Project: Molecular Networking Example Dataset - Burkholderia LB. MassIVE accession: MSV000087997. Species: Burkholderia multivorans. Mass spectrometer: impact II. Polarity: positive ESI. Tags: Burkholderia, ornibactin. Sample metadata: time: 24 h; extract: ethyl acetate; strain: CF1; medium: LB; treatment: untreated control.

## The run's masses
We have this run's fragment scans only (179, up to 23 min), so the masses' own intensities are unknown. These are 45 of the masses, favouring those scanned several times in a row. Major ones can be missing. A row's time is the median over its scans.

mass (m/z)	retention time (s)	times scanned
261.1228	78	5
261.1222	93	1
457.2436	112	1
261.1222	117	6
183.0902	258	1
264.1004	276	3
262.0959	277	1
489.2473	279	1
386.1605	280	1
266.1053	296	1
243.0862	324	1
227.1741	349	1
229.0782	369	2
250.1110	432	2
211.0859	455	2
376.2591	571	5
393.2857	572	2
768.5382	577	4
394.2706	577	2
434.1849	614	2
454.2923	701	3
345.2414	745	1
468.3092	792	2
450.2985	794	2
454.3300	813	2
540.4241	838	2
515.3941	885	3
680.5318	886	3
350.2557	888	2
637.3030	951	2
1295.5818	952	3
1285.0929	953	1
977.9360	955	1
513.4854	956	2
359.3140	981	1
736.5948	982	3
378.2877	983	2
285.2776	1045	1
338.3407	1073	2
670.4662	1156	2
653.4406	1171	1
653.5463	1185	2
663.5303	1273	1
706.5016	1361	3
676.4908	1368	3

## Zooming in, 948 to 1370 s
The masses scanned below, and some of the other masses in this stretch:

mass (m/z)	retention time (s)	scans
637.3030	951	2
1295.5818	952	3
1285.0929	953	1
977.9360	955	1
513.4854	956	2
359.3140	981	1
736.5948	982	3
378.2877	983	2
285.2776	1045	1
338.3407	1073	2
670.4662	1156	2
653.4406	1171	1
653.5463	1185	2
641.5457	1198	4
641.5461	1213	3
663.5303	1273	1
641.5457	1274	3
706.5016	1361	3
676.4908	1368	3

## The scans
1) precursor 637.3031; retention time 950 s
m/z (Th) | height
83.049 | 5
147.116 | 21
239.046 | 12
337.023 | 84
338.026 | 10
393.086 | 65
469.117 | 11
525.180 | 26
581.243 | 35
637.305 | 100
Tentative composition C33H51O8P2+. A better scan would help confirm this. Estimated probability 0.78.
Peaks: 83.049 C5H7O+; 147.116 C11H15+; 393.086 C15H23O8P2+; 469.117 C21H27O8P2+; 525.180 C25H35O8P2+; 581.243 C29H43O8P2+ loss of C4H8; 637.305 precursor

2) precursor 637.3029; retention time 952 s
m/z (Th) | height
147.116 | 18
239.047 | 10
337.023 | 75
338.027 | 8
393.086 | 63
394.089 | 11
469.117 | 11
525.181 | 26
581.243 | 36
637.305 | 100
Tentative composition C33H51O8P2+. A better scan would help confirm this. Estimated probability 0.75.
Peaks: 147.116 C11H15+; 393.086 C15H23O8P2+; 469.117 C21H27O8P2+; 525.181 C25H35O8P2+; 581.243 C29H43O8P2+ loss of C4H8; 637.305 precursor

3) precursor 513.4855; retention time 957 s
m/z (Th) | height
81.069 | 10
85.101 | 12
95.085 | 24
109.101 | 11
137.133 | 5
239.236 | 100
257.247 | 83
Ion formula C32H65O4+; adduct and structure open. Estimated probability 1.00.
Peaks: 81.069 C6H9+; 85.101 C6H13+; 95.085 C7H11+; 109.101 C8H13+; 137.133 C10H17+; 239.236 C16H31O+; 257.247 C16H33O2+

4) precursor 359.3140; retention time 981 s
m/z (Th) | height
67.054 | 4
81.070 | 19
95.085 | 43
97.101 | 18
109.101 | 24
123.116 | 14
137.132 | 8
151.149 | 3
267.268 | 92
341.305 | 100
Probably MG 18:0, C21H42O4, as [M+H]+. Estimated probability 0.73.
Peaks: 81.070 C6H9+; 95.085 C7H11+; 97.101 C7H13+; 109.101 C8H13+; 123.116 C9H15+; 137.132 C10H17+; 267.268 C18H35O+ loss of C3H8O3; 341.305 C21H41O3+ loss of H2O

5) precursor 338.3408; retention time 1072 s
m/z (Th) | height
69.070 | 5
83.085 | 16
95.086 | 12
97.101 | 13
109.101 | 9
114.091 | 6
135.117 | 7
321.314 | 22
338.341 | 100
C22H43NO, [M+H]+: FA 22:1 amide or an isomer (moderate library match). Compound class: fatty acid amide.
Peaks: 69.070 C5H9+; 83.085 C6H11+; 95.086 C7H11+; 97.101 C7H13+; 109.101 C8H13+; 114.091 C6H12NO+; 135.117 C10H15+; 321.314 C22H41O+ loss of NH3; 338.341 precursor

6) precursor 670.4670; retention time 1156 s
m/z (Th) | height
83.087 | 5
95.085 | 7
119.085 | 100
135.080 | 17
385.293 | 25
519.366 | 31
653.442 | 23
Tentative composition C40H64NO7+. Estimated probability 0.52.
Peaks: 83.087 C6H11+; 95.085 C7H11+; 119.085 C9H11+; 135.080 C9H11O+; 385.293 C22H41O5+; 519.366 C31H51O6+; 653.442 C40H61O7+ loss of NH3

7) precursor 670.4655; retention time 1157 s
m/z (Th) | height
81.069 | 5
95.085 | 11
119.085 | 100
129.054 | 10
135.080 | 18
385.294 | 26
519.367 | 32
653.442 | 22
Tentative composition C40H64NO7+. Estimated probability 0.70.
Peaks: 81.069 C6H9+; 95.085 C7H11+; 119.085 C9H11+; 129.054 C6H9O3+; 135.080 C9H11O+; 385.294 C22H41O5+; 519.367 C31H51O6+; 653.442 C40H61O7+ loss of NH3
Structure candidates for C40H60O7 [M+NH4]+, most likely first: CCCCCCCCCCCCCCCC(=O)OCC(O)C1OC(c2ccc(C)c(C)c2)OC2COC(c3ccc(C)c(C)c3)OC21 (in silico) 11%; CCCCCCCCCCCCCCCC(=O)OC(CO)C1OC(c2ccc(C)c(C)c2)OC2COC(c3ccc(C)c(C)c3)OC21 (in silico) 3%; none of these 86%

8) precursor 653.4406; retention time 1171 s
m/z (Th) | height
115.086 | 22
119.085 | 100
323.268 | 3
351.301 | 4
Tentative composition C40H61O7+. This ion alone may not settle the call. Estimated probability 0.70.
Peaks: 119.085 C9H11+; 351.301 C26H39+

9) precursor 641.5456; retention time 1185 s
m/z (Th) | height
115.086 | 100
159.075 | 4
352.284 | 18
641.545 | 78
Ion formula C37H73N2O6+; adduct and structure open. This ion alone may not settle the call. Estimated probability 0.95.
Peaks: 115.086 C5H11N2O+; 159.075 C6H11N2O3+; 352.284 C21H38NO3+; 641.545 precursor

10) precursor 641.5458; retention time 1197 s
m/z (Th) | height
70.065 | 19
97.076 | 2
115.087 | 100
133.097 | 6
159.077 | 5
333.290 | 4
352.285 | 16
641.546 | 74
Ion C37H73N2O6+, likely [M+H]+ of C37H72N2O6; structure open. Estimated probability 0.82. Likely class: Carboxylic acids and derivatives.
Peaks: 70.065 C4H8N+; 115.087 C5H11N2O+; 133.097 C5H13N2O2+; 159.077 C6H11N2O3+; 333.290 C21H37N2O+; 352.285 C21H38NO3+; 641.546 precursor

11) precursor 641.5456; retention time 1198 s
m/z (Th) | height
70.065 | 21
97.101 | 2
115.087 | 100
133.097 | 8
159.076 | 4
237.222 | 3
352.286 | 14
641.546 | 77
Ion C37H73N2O6+, likely [M+H]+ of C37H72N2O6; structure open. Estimated probability 0.82.
Peaks: 70.065 C4H8N+; 115.087 C5H11N2O+; 133.097 C5H13N2O2+; 159.076 C6H11N2O3+; 352.286 C21H38NO3+; 641.546 precursor

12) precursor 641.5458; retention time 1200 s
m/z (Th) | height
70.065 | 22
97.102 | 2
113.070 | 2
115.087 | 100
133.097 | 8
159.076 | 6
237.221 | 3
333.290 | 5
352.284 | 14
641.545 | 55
Ion C37H73N2O6+, likely [M+H]+ of C37H72N2O6; structure open. Estimated probability 0.82.
Peaks: 70.065 C4H8N+; 115.087 C5H11N2O+; 133.097 C5H13N2O2+; 159.076 C6H11N2O3+; 333.290 C21H37N2O+; 352.284 C21H38NO3+; 641.545 precursor

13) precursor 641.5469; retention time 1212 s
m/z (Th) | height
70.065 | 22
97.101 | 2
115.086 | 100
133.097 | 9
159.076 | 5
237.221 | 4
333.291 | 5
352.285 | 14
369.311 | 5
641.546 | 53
Ion C37H73N2O6+, likely [M+H]+ of C37H72N2O6; structure open. Estimated probability 0.82. Likely class: Carboxylic acids and derivatives.
Peaks: 70.065 C4H8N+; 115.086 C5H11N2O+; 133.097 C5H13N2O2+; 159.076 C6H11N2O3+; 333.291 C21H37N2O+; 352.285 C21H38NO3+; 369.311 C21H41N2O3+; 641.546 precursor

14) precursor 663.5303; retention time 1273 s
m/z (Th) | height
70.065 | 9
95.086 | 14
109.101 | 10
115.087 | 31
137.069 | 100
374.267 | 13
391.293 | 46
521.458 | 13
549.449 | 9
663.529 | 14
Ion C37H72N2NaO6+, likely [M+Na]+ of C37H72N2O6; structure open. This ion alone may not settle the call. Estimated probability 0.76.
Peaks: 70.065 C4H8N+; 95.086 C7H11+; 109.101 C8H13+; 115.087 C5H11N2O+; 137.069 C5H10N2NaO+; 374.267 C21H37NNaO3+; 391.293 C21H40N2NaO3+; 663.529 precursor

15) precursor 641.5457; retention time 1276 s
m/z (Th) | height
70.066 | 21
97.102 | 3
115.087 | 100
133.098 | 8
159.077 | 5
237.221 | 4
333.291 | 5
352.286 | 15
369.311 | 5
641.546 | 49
Ion C37H73N2O6+, likely [M+H]+ of C37H72N2O6; structure open. Estimated probability 0.82. Likely class: Carboxylic acids and derivatives.
Peaks: 70.066 C4H8N+; 115.087 C5H11N2O+; 133.098 C5H13N2O2+; 159.077 C6H11N2O3+; 333.291 C21H37N2O+; 352.286 C21H38NO3+; 369.311 C21H41N2O3+; 641.546 precursor

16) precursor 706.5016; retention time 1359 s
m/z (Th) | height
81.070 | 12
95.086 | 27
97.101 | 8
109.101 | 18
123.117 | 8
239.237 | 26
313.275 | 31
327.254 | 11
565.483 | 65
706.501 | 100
Ion formula C37H73NO9P+; adduct and structure open. Estimated probability 0.94. Likely class: Glycerophospholipids.
Peaks: 81.070 C6H9+; 95.086 C7H11+; 97.101 C7H13+; 109.101 C8H13+; 123.117 C9H15+; 239.237 C16H31O+; 313.275 C19H37O3+; 327.254 C19H35O4+; 565.483 C35H65O5+; 706.501 precursor

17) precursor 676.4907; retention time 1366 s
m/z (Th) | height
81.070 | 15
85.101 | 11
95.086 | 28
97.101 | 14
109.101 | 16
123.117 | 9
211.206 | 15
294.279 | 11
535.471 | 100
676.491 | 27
Fragments are those of a phosphatidylethanolamine. Mass fits PE 31:1, C36H70NO8P, as [M+H]+.
Peaks: 81.070 C6H9+; 85.101 C6H13+; 95.086 C7H11+; 97.101 C7H13+; 109.101 C8H13+; 123.117 C9H15+; 211.206 C14H27O+; 294.279 C19H36NO+; 535.471 C34H63O4+; 676.491 precursor

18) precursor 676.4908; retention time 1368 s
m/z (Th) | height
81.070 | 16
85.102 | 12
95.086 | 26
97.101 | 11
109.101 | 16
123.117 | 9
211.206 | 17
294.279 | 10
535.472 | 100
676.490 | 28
Lipid: PE 31:1 (C36H70NO8P, [M+H]+).
Peaks: 81.070 C6H9+; 85.102 C6H13+; 95.086 C7H11+; 97.101 C7H13+; 109.101 C8H13+; 123.117 C9H15+; 211.206 C14H27O+; 294.279 C19H36NO+; 535.472 C34H63O4+; 676.490 precursor

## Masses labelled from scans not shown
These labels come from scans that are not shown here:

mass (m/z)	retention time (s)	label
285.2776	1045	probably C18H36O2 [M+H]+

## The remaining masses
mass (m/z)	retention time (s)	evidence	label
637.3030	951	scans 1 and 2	tentatively C33H51O8P2+
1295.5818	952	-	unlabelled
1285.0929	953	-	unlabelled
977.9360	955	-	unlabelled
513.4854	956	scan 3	C32H65O4+
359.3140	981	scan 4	likely MG 18:0, C21H42O4 [M+H]+
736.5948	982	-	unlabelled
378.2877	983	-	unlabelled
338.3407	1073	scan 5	tentatively FA 22:1 amide or an isomer, C22H43NO [M+H]+, usually a lab contaminant
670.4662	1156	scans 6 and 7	tentatively C40H64NO7+
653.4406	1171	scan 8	tentatively C40H61O7+
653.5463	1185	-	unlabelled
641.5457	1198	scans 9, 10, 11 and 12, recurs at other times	probably C37H72N2O6 [M+H]+ (perhaps background, or a peak's tail)
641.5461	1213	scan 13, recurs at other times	probably C37H72N2O6 [M+H]+ (perhaps background, or a peak's tail)
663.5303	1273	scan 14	probably C37H72N2O6 [M+Na]+
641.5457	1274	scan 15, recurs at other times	probably C37H72N2O6 [M+H]+ (perhaps background, or a peak's tail)
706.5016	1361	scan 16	C37H73NO9P+
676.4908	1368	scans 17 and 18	PE 31:1, C36H70NO8P [M+H]+